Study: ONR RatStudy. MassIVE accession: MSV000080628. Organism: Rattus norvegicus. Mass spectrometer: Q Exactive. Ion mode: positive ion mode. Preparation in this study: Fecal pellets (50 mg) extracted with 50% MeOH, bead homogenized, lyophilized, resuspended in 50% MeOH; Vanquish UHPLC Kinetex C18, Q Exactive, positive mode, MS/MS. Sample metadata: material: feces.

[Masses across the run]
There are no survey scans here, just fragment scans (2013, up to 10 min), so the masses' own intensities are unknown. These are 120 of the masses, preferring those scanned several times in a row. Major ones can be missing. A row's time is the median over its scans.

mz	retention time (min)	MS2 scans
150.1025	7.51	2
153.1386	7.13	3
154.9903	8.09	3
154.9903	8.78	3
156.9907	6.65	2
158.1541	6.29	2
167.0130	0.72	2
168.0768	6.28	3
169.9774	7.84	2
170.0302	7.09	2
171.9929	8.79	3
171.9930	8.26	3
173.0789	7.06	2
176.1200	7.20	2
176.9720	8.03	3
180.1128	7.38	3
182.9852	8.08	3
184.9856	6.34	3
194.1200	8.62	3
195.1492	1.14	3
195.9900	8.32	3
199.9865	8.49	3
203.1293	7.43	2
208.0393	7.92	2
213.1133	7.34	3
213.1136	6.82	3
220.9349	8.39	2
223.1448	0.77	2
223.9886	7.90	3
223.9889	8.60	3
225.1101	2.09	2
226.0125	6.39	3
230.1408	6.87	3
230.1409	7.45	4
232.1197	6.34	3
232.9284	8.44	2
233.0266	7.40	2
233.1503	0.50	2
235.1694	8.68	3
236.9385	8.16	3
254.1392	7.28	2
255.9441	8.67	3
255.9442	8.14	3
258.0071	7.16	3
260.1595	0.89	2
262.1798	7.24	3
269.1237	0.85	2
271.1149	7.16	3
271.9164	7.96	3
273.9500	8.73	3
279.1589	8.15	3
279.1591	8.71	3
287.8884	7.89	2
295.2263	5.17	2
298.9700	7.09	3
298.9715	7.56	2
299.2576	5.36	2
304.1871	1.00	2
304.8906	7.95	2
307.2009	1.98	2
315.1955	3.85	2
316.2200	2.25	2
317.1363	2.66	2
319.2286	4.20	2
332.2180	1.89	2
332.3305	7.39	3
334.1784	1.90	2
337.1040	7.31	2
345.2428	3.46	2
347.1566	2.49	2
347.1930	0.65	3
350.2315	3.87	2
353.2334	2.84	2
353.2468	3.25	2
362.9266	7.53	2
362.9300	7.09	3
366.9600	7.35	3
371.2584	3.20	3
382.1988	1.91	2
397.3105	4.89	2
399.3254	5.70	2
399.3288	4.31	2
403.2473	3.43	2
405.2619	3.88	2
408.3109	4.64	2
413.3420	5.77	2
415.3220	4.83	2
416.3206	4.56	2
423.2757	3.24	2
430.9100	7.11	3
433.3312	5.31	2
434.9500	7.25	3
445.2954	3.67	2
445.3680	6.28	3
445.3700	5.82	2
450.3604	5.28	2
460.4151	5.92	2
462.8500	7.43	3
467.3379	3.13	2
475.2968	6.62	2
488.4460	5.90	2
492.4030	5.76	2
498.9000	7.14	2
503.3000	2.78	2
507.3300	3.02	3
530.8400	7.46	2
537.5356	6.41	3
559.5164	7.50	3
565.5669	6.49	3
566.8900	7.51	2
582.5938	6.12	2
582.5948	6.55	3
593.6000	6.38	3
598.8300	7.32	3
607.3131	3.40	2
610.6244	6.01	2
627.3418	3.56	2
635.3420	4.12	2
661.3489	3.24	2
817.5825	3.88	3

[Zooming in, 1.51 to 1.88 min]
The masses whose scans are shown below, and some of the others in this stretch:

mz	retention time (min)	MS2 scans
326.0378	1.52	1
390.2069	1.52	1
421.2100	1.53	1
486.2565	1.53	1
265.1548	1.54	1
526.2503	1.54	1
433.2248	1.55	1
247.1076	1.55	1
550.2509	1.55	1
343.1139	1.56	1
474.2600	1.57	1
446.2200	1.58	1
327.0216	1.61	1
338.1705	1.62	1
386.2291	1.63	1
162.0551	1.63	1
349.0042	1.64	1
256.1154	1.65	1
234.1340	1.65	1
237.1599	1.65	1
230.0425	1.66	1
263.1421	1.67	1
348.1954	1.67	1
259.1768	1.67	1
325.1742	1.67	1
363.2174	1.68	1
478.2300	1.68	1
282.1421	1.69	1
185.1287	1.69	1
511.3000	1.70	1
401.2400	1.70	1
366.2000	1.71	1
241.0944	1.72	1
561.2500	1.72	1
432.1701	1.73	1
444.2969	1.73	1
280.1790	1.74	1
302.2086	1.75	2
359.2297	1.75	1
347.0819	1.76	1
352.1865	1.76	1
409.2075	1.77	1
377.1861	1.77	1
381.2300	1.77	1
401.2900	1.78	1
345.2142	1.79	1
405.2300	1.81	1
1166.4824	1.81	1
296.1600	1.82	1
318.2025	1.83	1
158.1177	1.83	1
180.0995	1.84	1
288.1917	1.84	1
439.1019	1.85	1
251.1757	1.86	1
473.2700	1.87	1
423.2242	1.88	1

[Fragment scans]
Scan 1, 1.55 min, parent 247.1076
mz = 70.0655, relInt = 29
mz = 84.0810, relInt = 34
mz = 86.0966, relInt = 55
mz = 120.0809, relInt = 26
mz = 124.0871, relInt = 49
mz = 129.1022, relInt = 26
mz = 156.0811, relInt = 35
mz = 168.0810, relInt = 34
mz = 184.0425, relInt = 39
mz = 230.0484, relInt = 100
Tentative composition C13H15N2O3+. A better scan would help confirm this.
Peak assignments: 70.0655 = C4H8N+ | 84.0810 = C5H10N+ | 120.0809 = C8H10N+ | 156.0811 = C11H10N+ loss of C2H5NO3 | 168.0810 = C12H10N+ loss of CH5NO3

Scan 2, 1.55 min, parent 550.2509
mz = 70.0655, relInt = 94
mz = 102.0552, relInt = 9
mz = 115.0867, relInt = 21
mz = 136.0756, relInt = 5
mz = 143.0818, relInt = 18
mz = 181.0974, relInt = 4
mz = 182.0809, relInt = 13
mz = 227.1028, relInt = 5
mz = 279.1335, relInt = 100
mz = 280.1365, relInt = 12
Composition C25H36N5O9+; not identified further.
Peak assignments: 70.0655 = C4H8N+ | 102.0552 = C4H8NO2+ | 115.0867 = C5H11N2O+ | 136.0756 = C8H10NO+ | 143.0818 = C6H11N2O2+ | 181.0974 = C9H13N2O2+ | 182.0809 = C9H12NO3+ | 227.1028 = C10H15N2O4+ | 279.1335 = C14H19N2O4+

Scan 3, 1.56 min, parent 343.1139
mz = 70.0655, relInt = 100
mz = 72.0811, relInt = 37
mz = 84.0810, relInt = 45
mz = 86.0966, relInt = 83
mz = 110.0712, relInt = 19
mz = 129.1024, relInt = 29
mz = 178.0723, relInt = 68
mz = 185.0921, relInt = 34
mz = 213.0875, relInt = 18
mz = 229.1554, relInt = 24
Fragments with one fitting formula: 110.0712 C5H8N3+, 86.0966 C5H12N+, 84.0810 C5H10N+, 72.0811 C4H10N+, 70.0655 C4H8N+. Often a marker: 110.0712 (histidine immonium), 86.0966 (leucine or isoleucine immonium), 84.0810 (lysine or pipecolate immonium); isomers are possible. Tentative formulas, best first: C15H23N2O3S2+, score 0.08. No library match.

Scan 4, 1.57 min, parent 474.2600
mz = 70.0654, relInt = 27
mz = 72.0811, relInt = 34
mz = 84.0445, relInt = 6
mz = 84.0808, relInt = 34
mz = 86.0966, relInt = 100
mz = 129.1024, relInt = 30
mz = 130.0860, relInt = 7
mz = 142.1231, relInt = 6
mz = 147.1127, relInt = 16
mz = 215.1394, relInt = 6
Fragments with one fitting formula: 147.1127 C6H15N2O2+, 142.1231 C8H16NO+, 86.0966 C5H12N+, 84.0808 C5H10N+, 84.0445 C4H6NO+, 72.0811 C4H10N+, 70.0654 C4H8N+. Often a marker: 86.0966 (leucine or isoleucine immonium), 84.0808 (lysine or pipecolate immonium), 70.0654 (proline immonium); isomers are possible. Tentative formulas, best first: C25H36N3O6+, score 0.17. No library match.

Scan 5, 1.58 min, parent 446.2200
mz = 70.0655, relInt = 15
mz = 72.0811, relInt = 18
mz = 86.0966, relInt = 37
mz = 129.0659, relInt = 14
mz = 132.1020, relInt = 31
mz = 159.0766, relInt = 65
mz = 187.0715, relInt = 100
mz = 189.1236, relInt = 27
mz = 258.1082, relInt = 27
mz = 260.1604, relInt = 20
Fragments with one fitting formula: 159.0766 C6H11N2O3+, 129.0659 C5H9N2O2+, 86.0966 C5H12N+, 72.0811 C4H10N+, 70.0655 C4H8N+. Often a marker: 86.0966 (leucine or isoleucine immonium); isomers are possible. No confident formula. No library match.

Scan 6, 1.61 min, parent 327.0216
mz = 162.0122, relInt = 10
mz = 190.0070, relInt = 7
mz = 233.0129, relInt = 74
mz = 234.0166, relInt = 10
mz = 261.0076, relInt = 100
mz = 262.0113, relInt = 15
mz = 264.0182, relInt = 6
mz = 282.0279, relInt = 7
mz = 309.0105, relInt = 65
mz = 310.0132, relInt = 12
Tentatively Hirudonucleodisulfide b, CSc1c(C(O)CO)sc2nc3[nH]c(=O)[nH]c(=O)c3nc12 (C11H10N4O4S2, [M+H]+).
Ranked candidates for C11H10N4O4S2 [M+H]+: Hirudonucleodisulfide b, CSc1c(C(O)CO)sc2nc3[nH]c(=O)[nH]c(=O)c3nc12 (0.68) | not listed (0.32)
Peak assignments: 162.0122 = C7H4N3S+ | 233.0129 = C9H5N4O2S+ loss of C2H6O2S | 309.0105 = C11H9N4O3S2+ loss of H2O

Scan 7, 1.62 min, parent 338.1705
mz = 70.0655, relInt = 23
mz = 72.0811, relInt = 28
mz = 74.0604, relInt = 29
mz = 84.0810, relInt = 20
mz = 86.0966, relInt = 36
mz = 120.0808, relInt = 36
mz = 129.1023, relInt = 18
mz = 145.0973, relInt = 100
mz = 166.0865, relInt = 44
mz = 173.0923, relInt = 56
Tentatively Thr-Ala-Phe, CC(NC(=O)C(N)C(C)O)C(=O)NC(Cc1ccccc1)C(=O)O or a related isomer (C16H23N3O5, [M+H]+).
Ranked candidates for C16H23N3O5 [M+H]+: Thr-Ala-Phe, CC(NC(=O)C(N)C(C)O)C(=O)NC(Cc1ccccc1)C(=O)O (0.27) | Ala-Thr-Phe, CC(N)C(=O)NC(C(=O)NC(Cc1ccccc1)C(=O)O)C(C)O (0.05) | not listed (0.68)
Peak assignments: 70.0655 = C4H8N+ | 72.0811 = C4H10N+ | 74.0604 = C3H8NO+ | 84.0810 = C5H10N+ | 86.0966 = C5H12N+ | 120.0808 = C8H10N+ | 129.1023 = C6H13N2O+ | 145.0973 = C6H13N2O2+ | 166.0865 = C9H12NO2+ | 173.0923 = C7H13N2O3+

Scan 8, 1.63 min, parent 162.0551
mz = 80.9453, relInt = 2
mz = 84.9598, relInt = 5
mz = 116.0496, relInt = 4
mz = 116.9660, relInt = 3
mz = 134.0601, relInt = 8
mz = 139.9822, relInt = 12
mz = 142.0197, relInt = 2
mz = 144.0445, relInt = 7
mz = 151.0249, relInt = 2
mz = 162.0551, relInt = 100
Ion C9H8NO2+, likely [M+H]+ of C9H7NO2; structure open.

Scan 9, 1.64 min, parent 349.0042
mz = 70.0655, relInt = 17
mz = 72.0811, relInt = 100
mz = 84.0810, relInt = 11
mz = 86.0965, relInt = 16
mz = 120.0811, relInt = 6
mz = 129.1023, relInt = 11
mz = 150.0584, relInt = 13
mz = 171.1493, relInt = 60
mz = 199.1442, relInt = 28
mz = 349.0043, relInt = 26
Elutes with scan 6, and together they fit one molecule, C11H10N4O4S2, as [M+H]+ there and [M+Na]+ here. The ion is then C11H10N4NaO4S2+.

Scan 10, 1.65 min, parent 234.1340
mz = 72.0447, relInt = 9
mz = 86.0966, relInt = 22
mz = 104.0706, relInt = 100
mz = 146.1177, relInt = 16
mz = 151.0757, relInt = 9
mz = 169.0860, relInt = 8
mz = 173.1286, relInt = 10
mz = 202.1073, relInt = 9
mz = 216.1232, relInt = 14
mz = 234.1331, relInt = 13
Tentatively Methyl pantothenate, COC(=O)CCNC(=O)C(O)C(C)(C)CO (C10H19NO5, [M+H]+).
Ranked candidates for C10H19NO5 [M+H]+: Methyl pantothenate, COC(=O)CCNC(=O)C(O)C(C)(C)CO (0.60) | not listed (0.40)
Peak assignments: 72.0447 = C3H6NO+ | 86.0966 = C5H12N+ | 104.0706 = C4H10NO2+ | 146.1177 = C7H16NO2+ loss of C3H4O3 | 151.0757 = C9H11O2+ | 169.0860 = C9H13O3+ | 202.1073 = C9H16NO4+ loss of CH4O | 216.1232 = C10H18NO4+ loss of H2O | 234.1331 = C10H20NO5+ (precursor)

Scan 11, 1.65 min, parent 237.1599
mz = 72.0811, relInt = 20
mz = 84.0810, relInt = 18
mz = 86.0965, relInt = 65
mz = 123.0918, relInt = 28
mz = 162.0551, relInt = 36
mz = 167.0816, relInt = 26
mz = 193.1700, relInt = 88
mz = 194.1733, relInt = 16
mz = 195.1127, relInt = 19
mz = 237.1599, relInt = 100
Composition C13H21N2O2+; not identified further. A better scan would help confirm this.
Peak assignments: 72.0811 = C4H10N+ | 84.0810 = C5H10N+ | 86.0965 = C5H12N+ | 123.0918 = C7H11N2+ | 167.0816 = C8H11N2O2+ loss of C5H10 | 193.1700 = C12H21N2+ loss of CO2 | 195.1127 = C10H15N2O2+ loss of C3H6 | 237.1599 = C13H21N2O2+ (precursor)

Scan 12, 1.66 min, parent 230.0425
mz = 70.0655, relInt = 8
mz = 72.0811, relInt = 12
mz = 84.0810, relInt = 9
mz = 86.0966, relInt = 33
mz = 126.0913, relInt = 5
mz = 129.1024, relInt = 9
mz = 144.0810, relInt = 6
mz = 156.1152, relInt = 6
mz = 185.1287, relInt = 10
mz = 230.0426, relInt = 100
Composition C10H9NNaO4+; not identified further. This ion alone may not settle the call.

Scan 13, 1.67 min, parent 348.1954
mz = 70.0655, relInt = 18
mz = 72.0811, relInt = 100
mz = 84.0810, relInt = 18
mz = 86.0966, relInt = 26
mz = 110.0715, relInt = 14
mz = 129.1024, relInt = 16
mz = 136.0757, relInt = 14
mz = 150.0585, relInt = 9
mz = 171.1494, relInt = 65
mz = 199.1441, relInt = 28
Tentatively Val-Val-Met, CSCCC(NC(=O)C(NC(=O)C(N)C(C)C)C(C)C)C(=O)O or a related isomer (C15H29N3O4S, [M+H]+).
Peak assignments: 70.0655 = C4H8N+ | 72.0811 = C4H10N+ | 84.0810 = C5H10N+ | 86.0966 = C5H12N+ | 110.0715 = C5H8N3+ | 129.1024 = C6H13N2O+ | 136.0757 = C8H10NO+ | 150.0585 = C5H12NO2S+ | 171.1494 = C9H19N2O+ | 199.1441 = C10H19N2O2+

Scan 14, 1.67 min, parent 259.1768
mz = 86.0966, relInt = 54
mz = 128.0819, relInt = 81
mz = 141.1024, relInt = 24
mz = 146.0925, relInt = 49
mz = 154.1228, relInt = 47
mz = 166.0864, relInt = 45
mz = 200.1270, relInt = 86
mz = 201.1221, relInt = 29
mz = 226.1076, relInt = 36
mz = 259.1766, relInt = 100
Ion C11H23N4O3+, likely [M+H]+ of C11H22N4O3; structure open.
Peak assignments: 86.0966 = C5H12N+ | 128.0819 = C5H10N3O+ | 141.1024 = C7H13N2O+ | 146.0925 = C5H12N3O2+ | 154.1228 = C9H16NO+ | 166.0864 = C9H12NO2+ | 259.1766 = C11H23N4O3+ (precursor)

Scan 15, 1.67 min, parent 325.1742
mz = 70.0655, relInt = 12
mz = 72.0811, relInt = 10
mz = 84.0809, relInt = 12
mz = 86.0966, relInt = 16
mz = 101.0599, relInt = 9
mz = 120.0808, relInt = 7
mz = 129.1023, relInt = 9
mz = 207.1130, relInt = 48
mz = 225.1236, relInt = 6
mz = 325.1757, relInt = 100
Tentative composition C16H25N2O5+. A better scan would help confirm this.
Peak assignments: 70.0655 = C4H8N+ | 72.0811 = C4H10N+ | 84.0809 = C5H10N+ | 86.0966 = C5H12N+ | 101.0599 = C5H9O2+ | 120.0808 = C8H10N+ | 129.1023 = C6H13N2O+ | 207.1130 = C11H15N2O2+ | 225.1236 = C11H17N2O3+ | 325.1757 = C16H25N2O5+ (precursor)

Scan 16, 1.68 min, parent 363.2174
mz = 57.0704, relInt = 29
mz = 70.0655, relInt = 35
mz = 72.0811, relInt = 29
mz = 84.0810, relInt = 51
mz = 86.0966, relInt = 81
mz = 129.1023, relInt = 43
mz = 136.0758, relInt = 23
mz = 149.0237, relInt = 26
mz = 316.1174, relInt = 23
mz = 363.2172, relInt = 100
Fragments with one fitting formula: 86.0966 C5H12N+, 84.0810 C5H10N+, 72.0811 C4H10N+, 70.0655 C4H8N+, 57.0704 C4H9+. Often a marker: 86.0966 (leucine or isoleucine immonium), 84.0810 (lysine or pipecolate immonium), 70.0655 (proline immonium); isomers are possible. No confident formula. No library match.

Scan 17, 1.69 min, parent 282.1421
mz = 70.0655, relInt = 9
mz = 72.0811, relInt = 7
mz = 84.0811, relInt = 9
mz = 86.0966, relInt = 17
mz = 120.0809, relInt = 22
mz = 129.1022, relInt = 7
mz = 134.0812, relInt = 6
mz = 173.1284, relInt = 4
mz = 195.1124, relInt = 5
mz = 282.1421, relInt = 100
Ion C11H21N3NaO4+, likely [M+Na]+ of C11H21N3O4; structure open. Likely class: Carboxylic acids and derivatives. This ion alone may not settle the call.
Peak assignments: 70.0655 = C4H8N+ | 72.0811 = C4H10N+ | 84.0811 = C5H10N+ | 86.0966 = C5H12N+ | 120.0809 = C8H10N+ | 129.1022 = C6H13N2O+ | 134.0812 = C5H12NO3+ | 173.1284 = C8H17N2O2+ | 195.1124 = C10H15N2O2+ | 282.1421 = C11H21N3NaO4+ (precursor)

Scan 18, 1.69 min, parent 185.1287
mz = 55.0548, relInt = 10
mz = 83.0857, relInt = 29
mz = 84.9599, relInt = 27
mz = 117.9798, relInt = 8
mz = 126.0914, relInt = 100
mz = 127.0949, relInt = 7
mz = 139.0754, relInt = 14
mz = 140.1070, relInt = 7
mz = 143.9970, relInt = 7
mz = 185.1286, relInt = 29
Ion C9H17N2O2+, likely [M+H]+ of C9H16N2O2; structure open. A better scan would help confirm this.
Peak assignments: 55.0548 = C4H7+ | 83.0857 = C6H11+ | 126.0914 = C7H12NO+ loss of C2H5NO | 139.0754 = C8H11O2+ loss of CH6N2 | 140.1070 = C8H14NO+ loss of CH3NO | 185.1286 = C9H17N2O2+ (precursor)

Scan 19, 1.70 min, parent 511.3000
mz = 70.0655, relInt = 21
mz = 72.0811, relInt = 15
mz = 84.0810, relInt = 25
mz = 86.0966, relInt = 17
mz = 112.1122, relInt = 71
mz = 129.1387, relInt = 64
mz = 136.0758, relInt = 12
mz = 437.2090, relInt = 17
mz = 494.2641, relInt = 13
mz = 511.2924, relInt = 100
Fragments with one fitting formula: 129.1387 C7H17N2+, 112.1122 C7H14N+, 86.0966 C5H12N+, 84.0810 C5H10N+, 72.0811 C4H10N+, 70.0655 C4H8N+. Often a marker: 86.0966 (leucine or isoleucine immonium), 84.0810 (lysine or pipecolate immonium), 70.0655 (proline immonium); isomers are possible. Tentative formulas, best first: C26H43N2O8+, score 0.09. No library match.

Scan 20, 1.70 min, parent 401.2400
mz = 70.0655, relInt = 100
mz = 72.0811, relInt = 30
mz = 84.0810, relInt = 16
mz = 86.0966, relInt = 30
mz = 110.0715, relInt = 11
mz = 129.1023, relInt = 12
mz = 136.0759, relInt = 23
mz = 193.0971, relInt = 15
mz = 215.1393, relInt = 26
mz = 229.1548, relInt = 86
Ion C18H33N4O6+, likely [M+H]+ of C18H32N4O6; structure open.
Peak assignments: 70.0655 = C4H8N+ | 72.0811 = C4H10N+ | 84.0810 = C5H10N+ | 86.0966 = C5H12N+ | 110.0715 = C5H8N3+ | 129.1023 = C6H13N2O+ | 136.0759 = C8H10NO+ | 193.0971 = C10H13N2O2+ | 215.1393 = C10H19N2O3+ | 229.1548 = C11H21N2O3+

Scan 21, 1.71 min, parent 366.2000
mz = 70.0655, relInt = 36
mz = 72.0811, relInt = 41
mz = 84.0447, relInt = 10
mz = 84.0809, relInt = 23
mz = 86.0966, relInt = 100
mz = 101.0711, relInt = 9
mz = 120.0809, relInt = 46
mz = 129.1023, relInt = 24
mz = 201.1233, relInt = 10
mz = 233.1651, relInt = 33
Tentatively Ser-Leu-Phe, CC(C)CC(NC(=O)C(N)CO)C(=O)NC(Cc1ccccc1)C(=O)O or a related isomer (C18H27N3O5, [M+H]+). Likely class: Polypeptides.
Peak assignments: 70.0655 = C4H8N+ | 72.0811 = C4H10N+ | 84.0447 = C4H6NO+ | 84.0809 = C5H10N+ | 86.0966 = C5H12N+ | 101.0711 = C4H9N2O+ | 120.0809 = C8H10N+ | 129.1023 = C6H13N2O+ | 201.1233 = C9H17N2O3+ | 233.1651 = C14H21N2O+

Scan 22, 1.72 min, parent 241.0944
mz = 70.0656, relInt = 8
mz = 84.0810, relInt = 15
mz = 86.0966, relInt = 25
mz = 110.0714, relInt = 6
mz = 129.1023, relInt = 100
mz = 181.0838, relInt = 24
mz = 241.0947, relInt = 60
Tentative composition C12H14N2NaO2+. This ion alone may not settle the call.

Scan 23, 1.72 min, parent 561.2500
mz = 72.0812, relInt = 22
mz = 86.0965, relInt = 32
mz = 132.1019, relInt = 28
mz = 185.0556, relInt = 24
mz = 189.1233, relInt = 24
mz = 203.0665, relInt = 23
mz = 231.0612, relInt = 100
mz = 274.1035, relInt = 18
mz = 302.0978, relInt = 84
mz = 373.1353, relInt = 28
Ion C22H37N6O11+, likely [M+H]+ of C22H36N6O11; structure open.
Peak assignments: 72.0812 = C4H10N+ | 86.0965 = C5H12N+ | 132.1019 = C6H14NO2+ | 185.0556 = C7H9N2O4+ | 189.1233 = C8H17N2O3+ | 203.0665 = C7H11N2O5+ | 231.0612 = C8H11N2O6+ | 274.1035 = C10H16N3O6+ | 302.0978 = C11H16N3O7+ | 373.1353 = C14H21N4O8+

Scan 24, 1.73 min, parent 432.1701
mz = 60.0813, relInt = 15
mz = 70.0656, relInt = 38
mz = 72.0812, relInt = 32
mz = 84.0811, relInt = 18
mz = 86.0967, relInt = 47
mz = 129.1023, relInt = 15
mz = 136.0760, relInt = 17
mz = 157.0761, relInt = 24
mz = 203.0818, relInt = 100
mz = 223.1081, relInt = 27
Fragments with one fitting formula: 157.0761 C10H9N2+, 136.0760 C8H10NO+, 86.0967 C5H12N+, 84.0811 C5H10N+, 72.0812 C4H10N+, 70.0656 C4H8N+, 60.0813 C3H10N+. Often a marker: 136.0760 (tyrosine immonium), 86.0967 (leucine or isoleucine immonium), 84.0811 (lysine or pipecolate immonium); isomers are possible. Tentative formulas, best first: C20H26N5O4S+, score 0.33. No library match.

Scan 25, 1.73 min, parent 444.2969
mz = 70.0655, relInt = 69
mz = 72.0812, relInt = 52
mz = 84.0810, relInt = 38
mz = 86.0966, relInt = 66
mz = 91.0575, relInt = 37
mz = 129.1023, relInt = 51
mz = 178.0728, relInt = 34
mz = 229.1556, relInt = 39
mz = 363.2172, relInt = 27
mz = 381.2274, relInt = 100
Fragments with one fitting formula: 86.0966 C5H12N+, 84.0810 C5H10N+, 72.0812 C4H10N+, 70.0655 C4H8N+. Often a marker: 86.0966 (leucine or isoleucine immonium), 84.0810 (lysine or pipecolate immonium), 70.0655 (proline immonium); isomers are possible. No confident formula. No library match.

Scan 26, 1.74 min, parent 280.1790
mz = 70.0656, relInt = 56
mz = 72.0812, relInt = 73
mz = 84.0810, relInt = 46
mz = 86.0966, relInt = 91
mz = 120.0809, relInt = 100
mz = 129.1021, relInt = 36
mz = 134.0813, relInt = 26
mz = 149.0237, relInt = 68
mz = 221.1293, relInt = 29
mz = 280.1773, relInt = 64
Fragments with one fitting formula: 120.0809 C8H10N+, 86.0966 C5H12N+, 84.0810 C5H10N+, 72.0812 C4H10N+, 70.0656 C4H8N+. Often a marker: 120.0809 (phenylalanine immonium), 86.0966 (leucine or isoleucine immonium), 84.0810 (lysine or pipecolate immonium); isomers are possible. No confident formula. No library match.

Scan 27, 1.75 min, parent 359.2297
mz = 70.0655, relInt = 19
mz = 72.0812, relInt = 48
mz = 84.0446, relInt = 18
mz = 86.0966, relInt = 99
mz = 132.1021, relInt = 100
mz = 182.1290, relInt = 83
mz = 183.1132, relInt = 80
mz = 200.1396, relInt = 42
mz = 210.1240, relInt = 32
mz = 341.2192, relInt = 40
Tentatively Gln-Val-Leu, CC(C)CC(NC(=O)C(NC(=O)C(N)CCC(N)=O)C(C)C)C(=O)O or a related isomer (C16H30N4O5, [M+H]+).
Ranked candidates for C16H30N4O5 [M+H]+: Gln-Val-Leu, CC(C)CC(NC(=O)C(NC(=O)C(N)CCC(N)=O)C(C)C)C(=O)O (0.33) | Gln-Val-Ile, CCC(C)C(NC(=O)C(NC(=O)C(N)CCC(N)=O)C(C)C)C(=O)O (0.12) | not listed (0.55)
Peak assignments: 70.0655 = C4H8N+ | 72.0812 = C4H10N+ | 84.0446 = C4H6NO+ | 86.0966 = C5H12N+ | 132.1021 = C6H14NO2+ | 182.1290 = C9H16N3O+ | 183.1132 = C9H15N2O2+ | 200.1396 = C9H18N3O2+ | 210.1240 = C10H16N3O2+ | 341.2192 = C16H29N4O4+ loss of H2O

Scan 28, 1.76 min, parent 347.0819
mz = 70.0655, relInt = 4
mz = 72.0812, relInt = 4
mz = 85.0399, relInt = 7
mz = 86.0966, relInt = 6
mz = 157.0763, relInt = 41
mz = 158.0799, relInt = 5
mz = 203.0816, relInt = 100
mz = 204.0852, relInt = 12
Fragments with one fitting formula: 157.0763 C10H9N2+, 86.0966 C5H12N+, 85.0399 C3H5N2O+. Tentative formulas, best first: C15H15N4O4S+, score 0.20. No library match.

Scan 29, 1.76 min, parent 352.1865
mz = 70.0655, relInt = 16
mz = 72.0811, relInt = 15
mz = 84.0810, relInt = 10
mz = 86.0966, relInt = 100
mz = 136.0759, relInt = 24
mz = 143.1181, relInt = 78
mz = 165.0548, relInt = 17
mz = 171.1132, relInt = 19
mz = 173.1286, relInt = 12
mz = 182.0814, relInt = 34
Ion C17H26N3O5+, likely [M+H]+ of C17H25N3O5; structure open.
Ranked candidates for C17H25N3O5 [M+H]+: Gly-Leu-Tyr, CC(C)CC(NC(=O)CN)C(=O)NC(Cc1ccc(O)cc1)C(=O)O (0.07) | Gly-Ile-Tyr, CCC(C)C(NC(=O)CN)C(=O)NC(Cc1ccc(O)cc1)C(=O)O (0.06) | Ile-Gly-Tyr, CCC(C)C(N)C(=O)NCC(=O)NC(Cc1ccc(O)cc1)C(=O)O (0.06) | Leu-Gly-Tyr, CC(C)CC(N)C(=O)NCC(=O)NC(Cc1ccc(O)cc1)C(=O)O (0.05) | not listed (0.76)
Peak assignments: 70.0655 = C4H8N+ | 72.0811 = C4H10N+ | 84.0810 = C5H10N+ | 86.0966 = C5H12N+ | 136.0759 = C8H10NO+ | 143.1181 = C7H15N2O+ | 165.0548 = C9H9O3+ | 171.1132 = C8H15N2O2+ | 173.1286 = C8H17N2O2+ | 182.0814 = C9H12NO3+

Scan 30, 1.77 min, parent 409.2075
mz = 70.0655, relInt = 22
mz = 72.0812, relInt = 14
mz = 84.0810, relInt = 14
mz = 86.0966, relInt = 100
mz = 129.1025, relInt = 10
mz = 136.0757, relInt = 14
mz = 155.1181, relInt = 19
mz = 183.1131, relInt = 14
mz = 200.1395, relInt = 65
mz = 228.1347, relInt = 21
Tentatively Asn-Ile-Tyr, CCC(C)C(NC(=O)C(N)CC(N)=O)C(=O)NC(Cc1ccc(O)cc1)C(=O)O or a related isomer (C19H28N4O6, [M+H]+).
Ranked candidates for C19H28N4O6 [M+H]+: Asn-Ile-Tyr, CCC(C)C(NC(=O)C(N)CC(N)=O)C(=O)NC(Cc1ccc(O)cc1)C(=O)O (0.18) | Asn-Leu-Tyr, CC(C)CC(NC(=O)C(N)CC(N)=O)C(=O)NC(Cc1ccc(O)cc1)C(=O)O (0.04) | Ile-Asn-Tyr, CCC(C)C(N)C(=O)NC(CC(N)=O)C(=O)NC(Cc1ccc(O)cc1)C(=O)O (0.04) | not listed (0.74)
Peak assignments: 70.0655 = C4H8N+ | 72.0812 = C4H10N+ | 84.0810 = C5H10N+ | 86.0966 = C5H12N+ | 129.1025 = C6H13N2O+ | 136.0757 = C8H10NO+ | 155.1181 = C8H15N2O+ | 183.1131 = C9H15N2O2+ | 200.1395 = C9H18N3O2+ | 228.1347 = C10H18N3O3+

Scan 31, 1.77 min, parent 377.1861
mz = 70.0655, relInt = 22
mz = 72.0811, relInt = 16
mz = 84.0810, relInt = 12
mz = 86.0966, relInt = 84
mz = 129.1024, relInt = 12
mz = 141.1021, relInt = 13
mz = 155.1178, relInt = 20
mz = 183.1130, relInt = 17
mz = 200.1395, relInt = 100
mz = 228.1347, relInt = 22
Tentatively Ile-Asn-Met, CCC(C)C(N)C(=O)NC(CC(N)=O)C(=O)NC(CCSC)C(=O)O or a related isomer (C15H28N4O5S, [M+H]+).
Peak assignments: 70.0655 = C4H8N+ | 72.0811 = C4H10N+ | 84.0810 = C5H10N+ | 86.0966 = C5H12N+ | 129.1024 = C6H13N2O+ | 141.1021 = C7H13N2O+ | 155.1178 = C8H15N2O+ | 183.1130 = C9H15N2O2+ | 200.1395 = C9H18N3O2+ | 228.1347 = C10H18N3O3+

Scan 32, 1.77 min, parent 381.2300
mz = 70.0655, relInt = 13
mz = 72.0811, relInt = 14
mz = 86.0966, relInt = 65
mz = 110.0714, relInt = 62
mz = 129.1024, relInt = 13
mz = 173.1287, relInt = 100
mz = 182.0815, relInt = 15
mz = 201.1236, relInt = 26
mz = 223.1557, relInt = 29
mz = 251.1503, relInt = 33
Fragments with one fitting formula: 86.0966 C5H12N+, 72.0811 C4H10N+, 70.0655 C4H8N+. Often a marker: 86.0966 (leucine or isoleucine immonium); isomers are possible. No confident formula. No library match.

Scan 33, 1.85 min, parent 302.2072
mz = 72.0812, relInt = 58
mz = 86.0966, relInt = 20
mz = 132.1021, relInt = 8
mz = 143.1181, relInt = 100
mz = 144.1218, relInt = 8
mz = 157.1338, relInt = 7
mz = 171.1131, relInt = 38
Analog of H-Leu-Ile-OH (CCC(C)C(NC(=O)C(N)CC(C)C)C(=O)O); mass difference +57.0215, +C2H3NO. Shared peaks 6, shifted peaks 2. Formula C14H27N3O4, [M+H]+. Treat the relationship as a lead only.
Peak assignments: 72.0812 = C4H10N+ | 86.0966 = C5H12N+ | 132.1021 = C6H14NO2+ | 143.1181 = C7H15N2O+

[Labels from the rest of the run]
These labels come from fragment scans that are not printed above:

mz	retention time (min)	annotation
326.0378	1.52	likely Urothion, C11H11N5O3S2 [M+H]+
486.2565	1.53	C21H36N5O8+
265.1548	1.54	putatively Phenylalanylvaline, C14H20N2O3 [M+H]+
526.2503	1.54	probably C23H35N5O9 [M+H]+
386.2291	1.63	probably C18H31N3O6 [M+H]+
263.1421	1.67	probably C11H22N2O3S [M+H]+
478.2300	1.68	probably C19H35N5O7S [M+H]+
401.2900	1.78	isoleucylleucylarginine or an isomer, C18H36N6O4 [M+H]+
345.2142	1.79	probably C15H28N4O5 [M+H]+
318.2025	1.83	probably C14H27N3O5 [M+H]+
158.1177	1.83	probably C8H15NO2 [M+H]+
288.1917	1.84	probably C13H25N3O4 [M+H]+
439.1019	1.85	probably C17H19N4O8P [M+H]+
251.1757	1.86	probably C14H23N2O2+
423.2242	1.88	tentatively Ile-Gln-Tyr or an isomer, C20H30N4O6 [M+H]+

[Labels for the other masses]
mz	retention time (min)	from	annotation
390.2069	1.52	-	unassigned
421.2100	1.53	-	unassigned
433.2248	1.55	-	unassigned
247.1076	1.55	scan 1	tentatively C13H15N2O3+
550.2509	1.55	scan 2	C25H36N5O9+
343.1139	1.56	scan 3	unassigned
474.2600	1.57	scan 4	unassigned
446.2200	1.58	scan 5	unassigned
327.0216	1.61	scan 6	tentatively Hirudonucleodisulfide b, C11H10N4O4S2 [M+H]+
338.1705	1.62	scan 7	tentatively Thr-Ala-Phe or an isomer, C16H23N3O5 [M+H]+
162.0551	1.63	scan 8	probably C9H7NO2 [M+H]+
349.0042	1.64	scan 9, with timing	probably [M+Na]+ of the molecule that gives 327.0216 (tentatively Hirudonucleodisulfide b)
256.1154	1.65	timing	probably [M+Na]+ of the molecule that gives 234.1340 (tentatively Methyl pantothenate)
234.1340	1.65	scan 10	tentatively Methyl pantothenate, C10H19NO5 [M+H]+
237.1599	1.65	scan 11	probably C13H21N2O2+
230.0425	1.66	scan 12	probably C10H9NNaO4+
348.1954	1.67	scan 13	tentatively Val-Val-Met or an isomer, C15H29N3O4S [M+H]+
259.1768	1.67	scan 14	probably C11H22N4O3 [M+H]+
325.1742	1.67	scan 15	tentatively C16H25N2O5+
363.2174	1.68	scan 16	unassigned
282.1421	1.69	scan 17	probably C11H21N3O4 [M+Na]+
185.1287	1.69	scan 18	probably C9H16N2O2 [M+H]+
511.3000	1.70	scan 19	unassigned
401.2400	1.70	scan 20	probably C18H32N4O6 [M+H]+
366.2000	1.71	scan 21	tentatively Ser-Leu-Phe or an isomer, C18H27N3O5 [M+H]+
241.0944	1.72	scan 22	tentatively C12H14N2NaO2+
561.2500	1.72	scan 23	probably C22H36N6O11 [M+H]+
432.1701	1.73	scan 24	unassigned
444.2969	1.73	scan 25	unassigned
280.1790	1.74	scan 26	unassigned
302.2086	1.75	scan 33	probably C14H27N3O4 [M+H]+
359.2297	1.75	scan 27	tentatively Gln-Val-Leu or an isomer, C16H30N4O5 [M+H]+
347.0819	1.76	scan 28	unassigned
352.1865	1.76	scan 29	probably C17H25N3O5 [M+H]+
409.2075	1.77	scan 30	tentatively Asn-Ile-Tyr or an isomer, C19H28N4O6 [M+H]+
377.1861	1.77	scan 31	tentatively Ile-Asn-Met or an isomer, C15H28N4O5S [M+H]+
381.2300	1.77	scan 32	unassigned
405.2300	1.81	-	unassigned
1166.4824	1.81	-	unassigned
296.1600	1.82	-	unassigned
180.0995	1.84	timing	probably [M+Na]+ of the molecule that gives 158.1177 (C8H15NO2)
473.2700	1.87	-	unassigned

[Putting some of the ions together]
- At 1.61 min, 2 masses probably come from one molecule, tentatively Hirudonucleodisulfide b (C11H10N4O4S2): 327.0216 [M+H]+ and 349.0042 [M+Na]+.
- At 1.65 min, 2 masses probably come from one molecule, tentatively Methyl pantothenate (C10H19NO5): 234.1340 [M+H]+ and 256.1154 [M+Na]+.
- At 1.83 min, 2 masses probably come from one molecule, C8H15NO2: 158.1177 [M+H]+ and 180.0995 [M+Na]+.